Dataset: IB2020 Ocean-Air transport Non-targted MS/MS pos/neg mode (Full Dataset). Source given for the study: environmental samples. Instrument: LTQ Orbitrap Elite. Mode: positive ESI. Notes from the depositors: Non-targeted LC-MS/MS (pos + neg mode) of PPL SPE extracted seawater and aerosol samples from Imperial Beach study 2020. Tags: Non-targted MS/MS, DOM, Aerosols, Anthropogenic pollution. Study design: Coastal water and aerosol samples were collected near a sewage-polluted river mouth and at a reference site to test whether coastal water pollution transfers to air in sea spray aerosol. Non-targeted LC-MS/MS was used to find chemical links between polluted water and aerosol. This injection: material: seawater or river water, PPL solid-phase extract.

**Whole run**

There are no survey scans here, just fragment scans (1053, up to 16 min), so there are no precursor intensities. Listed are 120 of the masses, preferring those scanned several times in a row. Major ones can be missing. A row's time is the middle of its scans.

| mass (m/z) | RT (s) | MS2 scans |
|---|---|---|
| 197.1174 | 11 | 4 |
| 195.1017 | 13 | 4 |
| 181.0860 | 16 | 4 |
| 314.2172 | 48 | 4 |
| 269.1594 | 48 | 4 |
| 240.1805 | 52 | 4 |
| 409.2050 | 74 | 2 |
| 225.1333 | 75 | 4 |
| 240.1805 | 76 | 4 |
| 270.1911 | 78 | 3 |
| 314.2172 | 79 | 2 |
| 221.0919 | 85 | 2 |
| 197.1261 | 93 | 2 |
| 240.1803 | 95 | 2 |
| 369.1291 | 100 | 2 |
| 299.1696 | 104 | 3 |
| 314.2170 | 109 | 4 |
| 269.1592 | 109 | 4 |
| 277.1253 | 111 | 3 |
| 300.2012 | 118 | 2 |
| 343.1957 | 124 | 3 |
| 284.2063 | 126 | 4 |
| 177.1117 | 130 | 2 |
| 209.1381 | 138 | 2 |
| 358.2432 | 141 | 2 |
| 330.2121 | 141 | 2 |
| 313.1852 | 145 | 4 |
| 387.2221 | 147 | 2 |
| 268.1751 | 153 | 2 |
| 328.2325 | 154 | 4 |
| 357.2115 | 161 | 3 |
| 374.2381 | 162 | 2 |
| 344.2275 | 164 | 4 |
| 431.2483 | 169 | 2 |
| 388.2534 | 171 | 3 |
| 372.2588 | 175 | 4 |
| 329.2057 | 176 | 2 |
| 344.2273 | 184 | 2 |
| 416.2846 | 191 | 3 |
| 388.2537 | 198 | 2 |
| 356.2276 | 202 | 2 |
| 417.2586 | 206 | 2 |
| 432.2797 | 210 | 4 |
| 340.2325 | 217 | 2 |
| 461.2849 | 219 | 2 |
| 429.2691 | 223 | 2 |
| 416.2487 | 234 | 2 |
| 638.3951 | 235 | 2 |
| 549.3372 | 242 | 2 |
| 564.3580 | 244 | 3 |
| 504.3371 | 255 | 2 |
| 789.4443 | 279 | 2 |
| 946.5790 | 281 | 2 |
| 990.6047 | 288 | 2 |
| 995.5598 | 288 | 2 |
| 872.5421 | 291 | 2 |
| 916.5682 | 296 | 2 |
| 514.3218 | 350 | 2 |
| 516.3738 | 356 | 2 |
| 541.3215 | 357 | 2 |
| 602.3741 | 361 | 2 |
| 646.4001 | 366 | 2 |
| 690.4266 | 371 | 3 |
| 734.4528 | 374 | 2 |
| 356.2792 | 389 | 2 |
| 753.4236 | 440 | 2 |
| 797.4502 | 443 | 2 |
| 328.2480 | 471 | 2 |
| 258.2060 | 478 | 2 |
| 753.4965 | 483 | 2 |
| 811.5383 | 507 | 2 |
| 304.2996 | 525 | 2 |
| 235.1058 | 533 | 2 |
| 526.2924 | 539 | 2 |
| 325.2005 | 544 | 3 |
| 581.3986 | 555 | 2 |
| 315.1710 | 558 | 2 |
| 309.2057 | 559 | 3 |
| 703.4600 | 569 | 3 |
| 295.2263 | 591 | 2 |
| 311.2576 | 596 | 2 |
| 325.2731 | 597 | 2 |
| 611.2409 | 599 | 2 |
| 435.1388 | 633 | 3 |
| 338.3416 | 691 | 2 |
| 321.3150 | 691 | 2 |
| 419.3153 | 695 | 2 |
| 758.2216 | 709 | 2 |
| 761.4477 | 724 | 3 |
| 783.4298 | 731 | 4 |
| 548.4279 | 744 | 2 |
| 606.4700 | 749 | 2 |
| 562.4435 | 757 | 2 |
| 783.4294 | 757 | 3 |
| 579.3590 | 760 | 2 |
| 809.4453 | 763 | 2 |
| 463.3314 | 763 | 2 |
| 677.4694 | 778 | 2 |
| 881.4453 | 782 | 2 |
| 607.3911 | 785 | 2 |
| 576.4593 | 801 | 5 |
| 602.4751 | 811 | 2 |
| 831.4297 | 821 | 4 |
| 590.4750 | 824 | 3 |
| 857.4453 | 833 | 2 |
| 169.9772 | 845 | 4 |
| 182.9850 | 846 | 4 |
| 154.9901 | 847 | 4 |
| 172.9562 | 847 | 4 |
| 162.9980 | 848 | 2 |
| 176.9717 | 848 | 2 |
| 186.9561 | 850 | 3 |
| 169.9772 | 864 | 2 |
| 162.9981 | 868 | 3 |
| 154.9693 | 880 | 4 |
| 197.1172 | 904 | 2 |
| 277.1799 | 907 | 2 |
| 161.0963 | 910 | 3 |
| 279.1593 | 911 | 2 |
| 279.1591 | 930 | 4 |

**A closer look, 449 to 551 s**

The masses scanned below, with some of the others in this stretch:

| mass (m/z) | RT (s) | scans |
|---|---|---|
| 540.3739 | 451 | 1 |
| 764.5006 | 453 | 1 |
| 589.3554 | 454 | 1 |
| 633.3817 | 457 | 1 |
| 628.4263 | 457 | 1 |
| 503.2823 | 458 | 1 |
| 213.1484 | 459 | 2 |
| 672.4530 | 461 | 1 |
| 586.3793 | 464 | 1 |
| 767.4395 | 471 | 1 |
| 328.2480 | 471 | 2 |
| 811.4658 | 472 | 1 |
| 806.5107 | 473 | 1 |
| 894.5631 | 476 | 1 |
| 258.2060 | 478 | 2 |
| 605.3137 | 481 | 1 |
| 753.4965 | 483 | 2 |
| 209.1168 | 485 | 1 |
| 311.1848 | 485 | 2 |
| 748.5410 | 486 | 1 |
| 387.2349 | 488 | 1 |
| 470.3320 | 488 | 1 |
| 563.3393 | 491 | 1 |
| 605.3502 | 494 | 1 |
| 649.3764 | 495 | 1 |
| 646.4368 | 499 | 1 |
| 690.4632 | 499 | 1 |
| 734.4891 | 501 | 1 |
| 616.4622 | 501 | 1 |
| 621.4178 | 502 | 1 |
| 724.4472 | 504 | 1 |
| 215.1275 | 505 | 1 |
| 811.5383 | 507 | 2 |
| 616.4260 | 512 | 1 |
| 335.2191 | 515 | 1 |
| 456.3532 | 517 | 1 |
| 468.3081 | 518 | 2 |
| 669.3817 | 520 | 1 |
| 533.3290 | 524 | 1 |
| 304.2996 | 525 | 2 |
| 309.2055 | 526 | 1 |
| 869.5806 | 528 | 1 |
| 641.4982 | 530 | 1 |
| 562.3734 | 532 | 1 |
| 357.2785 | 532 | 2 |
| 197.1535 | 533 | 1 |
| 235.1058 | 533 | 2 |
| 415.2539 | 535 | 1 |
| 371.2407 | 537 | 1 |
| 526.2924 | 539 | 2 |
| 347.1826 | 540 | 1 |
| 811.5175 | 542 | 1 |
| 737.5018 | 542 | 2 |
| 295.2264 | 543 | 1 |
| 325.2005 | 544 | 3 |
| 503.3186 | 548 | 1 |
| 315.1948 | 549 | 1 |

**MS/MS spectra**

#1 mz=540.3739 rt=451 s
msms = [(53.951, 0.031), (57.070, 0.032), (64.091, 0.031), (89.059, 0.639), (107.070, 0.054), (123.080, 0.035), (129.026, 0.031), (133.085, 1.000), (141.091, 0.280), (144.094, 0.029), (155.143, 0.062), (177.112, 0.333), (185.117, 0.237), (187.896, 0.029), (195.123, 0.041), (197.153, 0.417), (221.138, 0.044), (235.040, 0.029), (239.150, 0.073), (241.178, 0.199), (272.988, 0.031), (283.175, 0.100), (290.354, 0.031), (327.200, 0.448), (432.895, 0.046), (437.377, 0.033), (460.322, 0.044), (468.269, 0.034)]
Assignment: C26H54NO10+; most likely C26H50O10 as [M+NH4]+. No structure assigned. Confidence 0.86.
Assigned peaks: 327.200 = C14H31O8+ | 241.178 = C14H25O3+ | 221.138 = C10H21O5+ | 197.153 = C12H21O2+ | 185.117 = C10H17O3+ | 177.112 = C8H17O4+ | 155.143 = C10H19O+ | 141.091 = C8H13O2+ | 107.070 = C4H11O3+ | 89.059 = C4H9O2+

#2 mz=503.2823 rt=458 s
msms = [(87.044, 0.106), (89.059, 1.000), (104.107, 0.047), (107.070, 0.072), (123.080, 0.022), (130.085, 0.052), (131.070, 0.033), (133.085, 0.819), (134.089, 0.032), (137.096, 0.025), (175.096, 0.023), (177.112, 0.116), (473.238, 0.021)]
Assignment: Best ion formula, uncertain: C23H44NaO10+. This ion alone may not settle the call. Confidence 0.74.
Assigned peaks: 177.112 = C8H17O4+ | 107.070 = C4H11O3+ | 89.059 = C4H9O2+ | 87.044 = C4H7O2+

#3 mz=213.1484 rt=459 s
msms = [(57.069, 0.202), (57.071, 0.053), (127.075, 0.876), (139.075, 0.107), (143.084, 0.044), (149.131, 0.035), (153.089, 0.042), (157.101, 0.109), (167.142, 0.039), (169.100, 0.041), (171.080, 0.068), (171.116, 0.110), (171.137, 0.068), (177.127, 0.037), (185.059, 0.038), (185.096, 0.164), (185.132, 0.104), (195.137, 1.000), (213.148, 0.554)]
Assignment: C12H21O3+; most likely C12H20O3 as [M+H]+. No structure assigned. Confidence 0.94.
Assigned peaks: 213.148 = C12H21O3+ (precursor) | 195.137 = C12H19O2+ (H2O lost) | 171.137 = C10H19O2+ (C2H2O lost) | 153.089 = C9H13O2+ (C3H8O lost) | 143.084 = C11H11+ | 139.075 = C8H11O2+ (C4H10O lost) | 127.075 = C7H11O2+ (C5H10O lost) | 57.069 = C4H9+ (C8H12O3 lost)

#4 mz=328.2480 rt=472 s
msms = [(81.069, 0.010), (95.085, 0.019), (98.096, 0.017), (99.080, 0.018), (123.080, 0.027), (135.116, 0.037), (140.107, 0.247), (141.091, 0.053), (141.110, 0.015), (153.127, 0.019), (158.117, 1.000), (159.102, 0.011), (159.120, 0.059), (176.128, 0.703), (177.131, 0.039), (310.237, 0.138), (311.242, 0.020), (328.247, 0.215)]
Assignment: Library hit: CC(C)CC1NC(=O)CCCCCCCC(C)OC(=O)CC1O; C18H33NO4; [M+H]+.
Assigned peaks: 328.247 = C18H34NO4+ (precursor) | 310.237 = C18H32NO3+ (H2O lost) | 176.128 = C8H18NO3+ (C10H16O lost) | 158.117 = C8H16NO2+ (C10H18O2 lost) | 140.107 = C8H14NO+ (C10H20O3 lost) | 135.116 = C10H15+ (C8H19NO4 lost) | 123.080 = C8H11O+

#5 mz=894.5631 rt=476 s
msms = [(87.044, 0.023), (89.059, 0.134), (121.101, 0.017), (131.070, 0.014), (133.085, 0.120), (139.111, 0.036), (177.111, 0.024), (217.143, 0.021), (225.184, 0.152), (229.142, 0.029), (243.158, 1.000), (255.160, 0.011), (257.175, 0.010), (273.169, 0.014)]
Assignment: Low-mass fragments fit 89.059 C4H9O2+. No formula scored well. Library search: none.

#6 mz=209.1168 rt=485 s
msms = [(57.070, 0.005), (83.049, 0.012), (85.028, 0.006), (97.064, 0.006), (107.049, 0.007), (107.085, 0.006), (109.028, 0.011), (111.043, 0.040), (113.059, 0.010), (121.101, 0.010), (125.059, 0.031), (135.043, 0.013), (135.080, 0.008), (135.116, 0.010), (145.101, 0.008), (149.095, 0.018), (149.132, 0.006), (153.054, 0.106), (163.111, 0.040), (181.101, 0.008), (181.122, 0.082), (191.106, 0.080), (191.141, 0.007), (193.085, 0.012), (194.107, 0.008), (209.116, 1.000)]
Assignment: Composition C12H17O3+; not identified further. Confidence 1.00.
Assigned peaks: 209.116 = C12H17O3+ (precursor) | 193.085 = C11H13O3+ (CH4 lost) | 191.106 = C12H15O2+ (H2O lost) | 181.122 = C11H17O2+ (CO lost) | 163.111 = C11H15O+ (CH2O2 lost) | 153.054 = C8H9O3+ (C4H8 lost) | 149.095 = C10H13O+ (C2H4O2 lost) | 145.101 = C11H13+ (CH2O2 + H2O lost) | 135.116 = C10H15+ (C2H2O3 lost) | 135.080 = C9H11O+ (C3H6O2 lost) | 135.043 = C8H7O2+ (C4H10O lost) | 125.059 = C7H9O2+ (C5H8O lost) | 121.101 = C9H13+ (C3H4O3 lost) | 113.059 = C6H9O2+ (C6H8O lost) | 111.043 = C6H7O2+ (C6H10O lost) | 109.028 = C6H5O2+ (C6H12O lost) | 107.085 = C8H11+ (C4H6O3 lost) | 107.049 = C7H7O+ (C5H10O2 lost) | 97.064 = C6H9O+ (C6H8O2 lost) | 85.028 = C4H5O2+ (C8H12O lost) | 83.049 = C5H7O+ (C7H10O2 lost) | 57.070 = C4H9+ (C8H8O3 lost)

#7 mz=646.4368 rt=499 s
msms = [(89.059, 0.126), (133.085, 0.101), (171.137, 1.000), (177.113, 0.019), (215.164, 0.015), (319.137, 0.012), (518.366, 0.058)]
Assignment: [M+NH4]+ of C30H60O13, probably CCCCCCCC(=O)OCCOCCOCCOCCOCCOCCOCCOCCOCCOCCOCCO. Confidence 0.72. Likely class: Fatty Acyls.
Assigned peaks: 518.366 = C27H52NO8+ | 171.137 = C10H19O2+ (*CCOC(=O)CCCCCCC) | 89.059 = C4H9O2+ (*CCOCCO)
Candidates for C30H60O13 [M+NH4]+, with the chance of each: CCCCCCCC(=O)OCCOCCOCCOCCOCCOCCOCCOCCOCCOCCOCCO (0.72) | CCCCC(CC)C(=O)OCCOCCOCCOCCOCCOCCOCCOCCOCCOCCOCCO (0.07) | not listed (0.21)

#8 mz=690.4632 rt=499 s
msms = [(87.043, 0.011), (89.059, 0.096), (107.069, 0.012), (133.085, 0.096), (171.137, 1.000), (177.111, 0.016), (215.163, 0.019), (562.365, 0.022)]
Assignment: [M+NH4]+ of C32H64O14, probably CCCCCCCC(=O)OCCOCCOCCOCCOCCOCCOCCOCCOCCOCCOCCOCCO. Confidence 0.76. Likely class: Fatty Acyls.
Assigned peaks: 171.137 = C10H19O2+ (*CCOC(=O)CCCCCCC) | 89.059 = C4H9O2+ (*CCOCCO)
Candidates for C32H64O14 [M+NH4]+, with the chance of each: CCCCCCCC(=O)OCCOCCOCCOCCOCCOCCOCCOCCOCCOCCOCCOCCO (0.76) | not listed (0.24)

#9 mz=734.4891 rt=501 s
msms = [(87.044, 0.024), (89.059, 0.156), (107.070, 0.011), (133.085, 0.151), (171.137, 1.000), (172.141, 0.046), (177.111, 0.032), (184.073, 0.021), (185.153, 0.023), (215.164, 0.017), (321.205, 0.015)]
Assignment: [M+NH4]+ of C34H68O15, probably CCCCCCCC(=O)OCCOCCOCCOCCOCCOCCOCCOCCOCCOCCOCCOCCOCCO. Confidence 0.73. Likely class: Fatty Acyls.
Assigned peaks: 171.137 = C10H19O2+ (*CCOC(=O)CCCCCCC) | 89.059 = C4H9O2+ (*CCOCCO)
Candidates for C34H68O15 [M+NH4]+, with the chance of each: CCCCCCCC(=O)OCCOCCOCCOCCOCCOCCOCCOCCOCCOCCOCCOCCOCCO (0.73) | CCCCC(CC)C(=O)OCCOCCOCCOCCOCCOCCOCCOCCOCCOCCOCCOCCOCCO (0.04) | not listed (0.23)

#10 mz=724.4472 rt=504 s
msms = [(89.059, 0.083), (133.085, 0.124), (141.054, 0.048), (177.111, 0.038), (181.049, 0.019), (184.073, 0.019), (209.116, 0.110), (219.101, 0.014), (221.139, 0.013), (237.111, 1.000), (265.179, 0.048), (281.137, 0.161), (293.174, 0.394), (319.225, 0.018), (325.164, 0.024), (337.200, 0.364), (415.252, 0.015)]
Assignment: Low-mass fragments fit 89.059 C4H9O2+. No formula scored well. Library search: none.

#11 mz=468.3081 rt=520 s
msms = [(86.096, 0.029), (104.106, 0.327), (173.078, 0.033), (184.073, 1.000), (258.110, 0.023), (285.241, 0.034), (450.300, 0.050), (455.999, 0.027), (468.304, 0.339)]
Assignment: LPC 14:0, C22H46NO7P, [M+H]+; lysophosphatidylcholine by its class-specific fragments.
Assigned peaks: 468.304 = C22H47NO7P+ (precursor) | 184.073 = C5H15NO4P+ | 104.106 = C5H14NO+

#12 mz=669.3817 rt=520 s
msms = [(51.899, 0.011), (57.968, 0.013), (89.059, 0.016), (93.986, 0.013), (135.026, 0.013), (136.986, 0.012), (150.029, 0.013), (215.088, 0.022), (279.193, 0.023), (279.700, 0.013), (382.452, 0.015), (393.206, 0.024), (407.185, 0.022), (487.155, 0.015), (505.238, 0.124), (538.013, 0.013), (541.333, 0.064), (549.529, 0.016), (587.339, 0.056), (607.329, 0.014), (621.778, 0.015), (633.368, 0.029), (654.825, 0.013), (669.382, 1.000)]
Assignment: Low-mass fragments fit 150.029 C6H4N3O2+, 89.059 C4H9O2+. No formula scored well. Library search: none.

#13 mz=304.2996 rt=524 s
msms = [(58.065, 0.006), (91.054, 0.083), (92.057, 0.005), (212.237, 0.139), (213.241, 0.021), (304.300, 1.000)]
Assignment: Benzododecinium, CCCCCCCCCCCC[N+](C)(C)Cc1ccccc1 or a close isomer (C21H38N, [M]+). Confidence 0.93. Likely class: Benzene and substituted derivatives.
Assigned peaks: 304.300 = C21H38N+ (precursor) | 212.237 = C14H30N+ (C7H8 lost) | 91.054 = C7H7+ | 58.065 = C3H8N+

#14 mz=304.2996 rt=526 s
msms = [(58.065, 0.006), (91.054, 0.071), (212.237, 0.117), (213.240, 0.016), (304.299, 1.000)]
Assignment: Benzododecinium, CCCCCCCCCCCC[N+](C)(C)Cc1ccccc1 or a close isomer (C21H38N, [M]+). Confidence 0.97. Likely class: Benzene and substituted derivatives.
Assigned peaks: 304.299 = C21H38N+ (precursor) | 212.237 = C14H30N+ (C7H8 lost) | 91.054 = C7H7+ | 58.065 = C3H8N+

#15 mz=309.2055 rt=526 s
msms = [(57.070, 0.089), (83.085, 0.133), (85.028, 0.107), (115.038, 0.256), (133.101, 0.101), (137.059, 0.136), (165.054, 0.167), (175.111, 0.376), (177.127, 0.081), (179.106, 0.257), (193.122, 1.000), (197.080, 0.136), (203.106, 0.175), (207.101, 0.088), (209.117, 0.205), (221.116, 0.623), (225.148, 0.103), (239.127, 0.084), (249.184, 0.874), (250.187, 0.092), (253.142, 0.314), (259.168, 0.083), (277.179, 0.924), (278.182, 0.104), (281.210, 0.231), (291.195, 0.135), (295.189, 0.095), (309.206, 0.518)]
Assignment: Composition C18H29O4+; not identified further. Confidence 0.93.
Assigned peaks: 309.206 = C18H29O4+ (precursor) | 295.189 = C17H27O4+ (CH2 lost) | 291.195 = C18H27O3+ (H2O lost) | 281.210 = C17H29O3+ (CO lost) | 277.179 = C17H25O3+ (CH4O lost) | 259.168 = C17H23O2+ | 253.142 = C14H21O4+ (C4H8 lost) | 249.184 = C16H25O2+ (C2H4O2 lost) | 239.127 = C13H19O4+ (C5H10 lost) | 225.148 = C13H21O3+ (C5H8O lost) | 221.116 = C13H17O3+ (C5H12O lost) | 209.117 = C12H17O3+ (C6H12O lost) | 207.101 = C12H15O3+ (C6H14O lost) | 197.080 = C10H13O4+ (C8H16 lost) | 193.122 = C12H17O2+ (C6H12O2 lost) | 179.106 = C11H15O2+ (C7H14O2 lost) | 177.127 = C12H17O+ (C6H12O3 lost) | 175.111 = C12H15O+ (C6H14O3 lost) | 165.054 = C9H9O3+ (C9H20O lost) | 137.059 = C8H9O2+ (C10H20O2 lost) | 115.038 = C5H7O3+ (C13H22O lost) | 85.028 = C4H5O2+ | 83.085 = C6H11+ | 57.070 = C4H9+

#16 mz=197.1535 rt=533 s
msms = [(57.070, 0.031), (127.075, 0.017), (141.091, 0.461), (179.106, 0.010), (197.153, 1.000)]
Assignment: C12H21O2+; most likely C12H20O2 as [M+H]+. No structure assigned. Confidence 0.90.
Assigned peaks: 197.153 = C12H21O2+ (precursor) | 141.091 = C8H13O2+ (C4H8 lost) | 57.070 = C4H9+ (C8H12O2 lost)

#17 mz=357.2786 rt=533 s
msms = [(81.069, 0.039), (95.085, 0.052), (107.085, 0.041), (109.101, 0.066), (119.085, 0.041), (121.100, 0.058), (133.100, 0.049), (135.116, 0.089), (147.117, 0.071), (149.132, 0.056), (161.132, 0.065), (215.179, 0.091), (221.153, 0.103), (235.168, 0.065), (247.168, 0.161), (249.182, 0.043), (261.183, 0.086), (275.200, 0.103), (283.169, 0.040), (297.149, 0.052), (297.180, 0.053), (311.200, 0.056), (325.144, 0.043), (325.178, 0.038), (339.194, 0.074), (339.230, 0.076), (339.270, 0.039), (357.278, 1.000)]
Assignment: Composition C24H37O2+; not identified further. Confidence 1.00. Likely class: Steroids and steroid derivatives.
Assigned peaks: 357.278 = C24H37O2+ (precursor) | 275.200 = C18H27O2+ (C6H10 lost) | 261.183 = C17H25O2+ (C7H12 lost) | 247.168 = C16H23O2+ (C8H14 lost) | 235.168 = C15H23O2+ (C9H14 lost) | 221.153 = C14H21O2+ (C10H16 lost) | 215.179 = C16H23+ (C8H14O2 lost) | 161.132 = C12H17+ (C12H20O2 lost) | 149.132 = C11H17+ | 147.117 = C11H15+ | 135.116 = C10H15+ | 121.100 = C9H13+ | 119.085 = C9H11+ | 109.101 = C8H13+ | 107.085 = C8H11+ | 95.085 = C7H11+ | 81.069 = C6H9+

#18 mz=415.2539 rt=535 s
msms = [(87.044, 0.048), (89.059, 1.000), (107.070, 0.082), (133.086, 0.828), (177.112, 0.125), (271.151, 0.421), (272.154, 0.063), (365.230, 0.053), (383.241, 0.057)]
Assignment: Tentatively Nonaethylene glycol, OCCOCCOCCOCCOCCOCCOCCOCCOCCO (C18H38O10, [M+H]+). Confidence 0.58. Likely class: Organooxygen compounds.
Assigned peaks: 177.112 = C8H17O4+ | 107.070 = C4H11O3+ | 89.059 = C4H9O2+ | 87.044 = C4H7O2+
Candidates for C18H38O10 [M+H]+, with the chance of each: Nonaethylene glycol, OCCOCCOCCOCCOCCOCCOCCOCCOCCO (0.58) | not listed (0.42)

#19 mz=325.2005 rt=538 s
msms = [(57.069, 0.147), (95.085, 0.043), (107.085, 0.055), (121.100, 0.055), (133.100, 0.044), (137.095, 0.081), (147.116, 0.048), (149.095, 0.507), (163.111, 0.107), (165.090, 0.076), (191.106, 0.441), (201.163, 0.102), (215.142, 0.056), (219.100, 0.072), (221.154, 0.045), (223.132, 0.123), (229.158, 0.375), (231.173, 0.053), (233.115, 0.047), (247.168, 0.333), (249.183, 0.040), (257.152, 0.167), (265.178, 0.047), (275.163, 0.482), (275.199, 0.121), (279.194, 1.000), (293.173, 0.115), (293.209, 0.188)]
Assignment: Composition C18H29O5+; not identified further. Confidence 1.00.
Assigned peaks: 293.173 = C17H25O4+ (CH4O lost) | 279.194 = C17H27O3+ (CH2O2 lost) | 275.163 = C17H23O3+ | 265.178 = C16H25O3+ (C2H4O2 lost) | 257.152 = C17H21O2+ | 249.183 = C16H25O2+ (C2H4O3 lost) | 247.168 = C16H23O2+ (C2H6O3 lost) | 231.173 = C16H23O+ (C2H6O4 lost) | 229.158 = C16H21O+ | 223.132 = C13H19O3+ (C5H10O2 lost) | 215.142 = C15H19O+ | 201.163 = C15H21+ (C3H8O5 lost) | 191.106 = C12H15O2+ (C6H14O3 lost) | 165.090 = C10H13O2+ (C8H16O3 lost) | 163.111 = C11H15O+ (C7H14O4 lost) | 149.095 = C10H13O+ (C8H16O4 lost) | 147.116 = C11H15+ (C7H14O5 lost) | 137.095 = C9H13O+ (C9H16O4 lost) | 121.100 = C9H13+ | 107.085 = C8H11+ | 95.085 = C7H11+ | 57.069 = C4H9+

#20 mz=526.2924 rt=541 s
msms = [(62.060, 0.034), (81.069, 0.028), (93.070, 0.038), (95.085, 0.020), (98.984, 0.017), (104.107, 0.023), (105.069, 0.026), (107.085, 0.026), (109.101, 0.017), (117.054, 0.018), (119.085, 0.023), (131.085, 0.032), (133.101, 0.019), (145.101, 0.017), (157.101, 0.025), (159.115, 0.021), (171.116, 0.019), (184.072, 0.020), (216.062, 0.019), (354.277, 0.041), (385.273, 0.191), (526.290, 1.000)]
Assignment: Composition C27H45NO7P+; not identified further. Confidence 0.93. Likely class: Glycerophospholipids.
Assigned peaks: 526.290 = C27H45NO7P+ (precursor) | 385.273 = C25H37O3+ (C2H8NO4P lost) | 354.277 = C24H36NO+ (C3H9O6P lost) | 216.062 = C5H15NO6P+ | 184.072 = C5H15NO4P+ | 171.116 = C13H15+ | 159.115 = C12H15+ | 157.101 = C12H13+ | 145.101 = C11H13+ | 131.085 = C10H11+ | 119.085 = C9H11+ | 117.054 = C5H9O3+ | 109.101 = C8H13+ | 107.085 = C8H11+ | 105.069 = C8H9+ | 104.107 = C5H14NO+ | 98.984 = H4O4P+ | 95.085 = C7H11+ | 93.070 = C7H9+ | 81.069 = C6H9+ | 62.060 = C2H8NO+

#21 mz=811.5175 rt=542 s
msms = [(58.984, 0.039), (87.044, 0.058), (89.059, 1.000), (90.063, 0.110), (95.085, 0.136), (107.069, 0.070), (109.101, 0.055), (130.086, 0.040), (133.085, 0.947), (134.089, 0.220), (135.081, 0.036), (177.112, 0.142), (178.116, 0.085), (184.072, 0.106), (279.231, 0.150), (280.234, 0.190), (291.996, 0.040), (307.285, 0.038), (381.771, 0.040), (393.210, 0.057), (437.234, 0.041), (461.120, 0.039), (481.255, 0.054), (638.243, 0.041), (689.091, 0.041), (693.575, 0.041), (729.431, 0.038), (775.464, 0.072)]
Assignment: Low-mass fragments fit 109.101 C8H13+, 107.069 C4H11O3+, 95.085 C7H11+, 89.059 C4H9O2+, 87.044 C4H7O2+. Possible markers: 89.059 (polyethylene glycol unit). No formula scored well. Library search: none.

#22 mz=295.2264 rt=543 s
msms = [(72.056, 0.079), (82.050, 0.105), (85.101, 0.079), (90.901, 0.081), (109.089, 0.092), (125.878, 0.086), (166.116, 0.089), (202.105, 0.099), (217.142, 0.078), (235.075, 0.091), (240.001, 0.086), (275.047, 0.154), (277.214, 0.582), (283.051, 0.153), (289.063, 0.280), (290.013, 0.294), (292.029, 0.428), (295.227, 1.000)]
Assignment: Composition C18H31O3+; not identified further.

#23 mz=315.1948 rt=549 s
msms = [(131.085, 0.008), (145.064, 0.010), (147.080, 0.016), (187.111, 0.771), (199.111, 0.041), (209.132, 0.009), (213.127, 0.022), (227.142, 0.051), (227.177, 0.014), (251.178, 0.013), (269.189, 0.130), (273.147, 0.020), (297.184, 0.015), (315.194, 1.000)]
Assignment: C20H26O3, seen as [M+H]+. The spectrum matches 1,4a-dimethyl-9-oxo-7-propan-2-yl-3,4,10,10a-tetrahydro-2H-phenanthrene-1-carboxylic acid, CC(C)c1ccc2c(c1)C(=O)CC1C(C)(C(=O)O)CCCC21C (MSI level 2). (Prenol lipids).
Assigned peaks: 315.194 = C20H27O3+ (precursor) | 273.147 = C17H21O3+ (C3H6 lost) | 269.189 = C19H25O+ (CH2O2 lost) | 251.178 = C19H23+ (CH2O2 + H2O lost) | 227.142 = C16H19O+ (C4H8O2 lost) | 213.127 = C15H17O+ (C5H10O2 lost) | 209.132 = C16H17+ (C4H10O3 lost) | 199.111 = C14H15O+ (C6H12O2 lost) | 187.111 = C13H15O+ (C7H12O2 lost) | 147.080 = C10H11O+ (C10H16O2 lost) | 145.064 = C10H9O+ (C10H18O2 lost) | 131.085 = C10H11+ (C10H16O3 lost)

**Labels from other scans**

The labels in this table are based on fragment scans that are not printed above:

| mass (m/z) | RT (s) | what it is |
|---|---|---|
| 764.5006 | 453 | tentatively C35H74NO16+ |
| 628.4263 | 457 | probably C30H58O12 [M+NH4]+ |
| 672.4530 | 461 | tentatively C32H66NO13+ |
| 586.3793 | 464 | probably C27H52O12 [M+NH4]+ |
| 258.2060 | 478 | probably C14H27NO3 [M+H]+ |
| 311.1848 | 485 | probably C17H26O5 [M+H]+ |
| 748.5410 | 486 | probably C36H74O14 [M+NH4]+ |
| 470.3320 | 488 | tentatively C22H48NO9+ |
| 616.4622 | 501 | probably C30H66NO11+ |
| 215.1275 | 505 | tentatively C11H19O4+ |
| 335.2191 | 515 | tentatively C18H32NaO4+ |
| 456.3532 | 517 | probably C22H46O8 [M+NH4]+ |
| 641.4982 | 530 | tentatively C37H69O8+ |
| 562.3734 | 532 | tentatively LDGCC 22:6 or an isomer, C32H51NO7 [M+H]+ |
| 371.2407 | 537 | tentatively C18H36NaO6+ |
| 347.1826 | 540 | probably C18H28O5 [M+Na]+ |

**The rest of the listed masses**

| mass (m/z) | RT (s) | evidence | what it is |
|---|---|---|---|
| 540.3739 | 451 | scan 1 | probably C26H50O10 [M+NH4]+ |
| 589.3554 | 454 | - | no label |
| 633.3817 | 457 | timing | probably [M+Na]+ of the molecule that gives 628.4263 (C30H58O12) |
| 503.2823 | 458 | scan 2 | tentatively C23H44NaO10+ |
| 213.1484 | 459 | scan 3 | probably C12H20O3 [M+H]+ |
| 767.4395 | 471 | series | likely a PEG-type polymer or detergent, one of a series 44.026 Da apart in neutral mass |
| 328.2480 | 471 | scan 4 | putatively CC(C)CC1NC(=O)CCCCCCCC(C)OC(=O)CC1O, C18H33NO4 [M+H]+ |
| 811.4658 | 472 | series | likely a PEG-type polymer or detergent, one of a series 44.026 Da apart in neutral mass |
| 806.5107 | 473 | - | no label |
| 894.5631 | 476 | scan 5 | no label |
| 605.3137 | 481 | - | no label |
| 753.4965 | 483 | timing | probably [M+Na]+ of the molecule that gives 748.5410 (C36H74O14) |
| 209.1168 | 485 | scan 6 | C12H17O3+ |
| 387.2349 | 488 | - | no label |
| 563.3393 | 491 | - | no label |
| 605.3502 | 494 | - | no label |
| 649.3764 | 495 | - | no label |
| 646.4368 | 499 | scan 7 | likely CCCCCCCC(=O)OCCOCCOCCOCCOCCOCCOCCOCCOCCOCCOCCO, C30H60O13 [M+NH4]+, usually a lab contaminant |
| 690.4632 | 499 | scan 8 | likely CCCCCCCC(=O)OCCOCCOCCOCCOCCOCCOCCOCCOCCOCCOCCOCCO, C32H64O14 [M+NH4]+, usually a lab contaminant |
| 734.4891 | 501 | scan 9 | likely CCCCCCCC(=O)OCCOCCOCCOCCOCCOCCOCCOCCOCCOCCOCCOCCOCCO, C34H68O15 [M+NH4]+, usually a lab contaminant |
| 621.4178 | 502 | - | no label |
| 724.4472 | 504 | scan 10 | no label |
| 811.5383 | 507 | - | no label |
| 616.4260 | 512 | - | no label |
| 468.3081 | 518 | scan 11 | LPC 14:0, C22H46NO7P [M+H]+ |
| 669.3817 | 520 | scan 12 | no label |
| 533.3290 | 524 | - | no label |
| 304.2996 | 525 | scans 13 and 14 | Benzododecinium or an isomer, C21H38N [M]+, usually a lab contaminant |
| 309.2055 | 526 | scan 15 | C18H29O4+ |
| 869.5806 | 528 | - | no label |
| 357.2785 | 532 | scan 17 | C24H37O2+ |
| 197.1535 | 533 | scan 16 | probably C12H20O2 [M+H]+ |
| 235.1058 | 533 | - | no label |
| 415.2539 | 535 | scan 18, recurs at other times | tentatively Nonaethylene glycol, C18H38O10 [M+H]+, usually a lab contaminant (perhaps background, or a peak's tail) |
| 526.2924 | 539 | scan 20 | C27H45NO7P+ |
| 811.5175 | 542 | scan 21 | no label |
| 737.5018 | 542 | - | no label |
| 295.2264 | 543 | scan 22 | probably C18H31O3+ |
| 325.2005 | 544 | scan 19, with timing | probably [M+H]+ of the molecule that gives 347.1826 (C18H28O5) |
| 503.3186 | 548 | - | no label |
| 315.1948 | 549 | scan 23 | putatively 1,4a-dimethyl-9-oxo-7-propan-2-yl-3,4,10,10a-tetrahydro-2H-phenanthrene-1-carboxylic acid, C20H26O3 [M+H]+ |

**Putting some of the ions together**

- At 457 s, 2 masses probably come from one molecule, C30H58O12: 628.4263 [M+NH4]+ and 633.3817 [M+Na]+.
- At 486 s, 2 masses probably come from one molecule, C36H74O14: 748.5410 [M+NH4]+ and 753.4965 [M+Na]+.
- At 540 s, 2 masses probably come from one molecule, C18H28O5: 347.1826 [M+Na]+ and 325.2005 [M+H]+.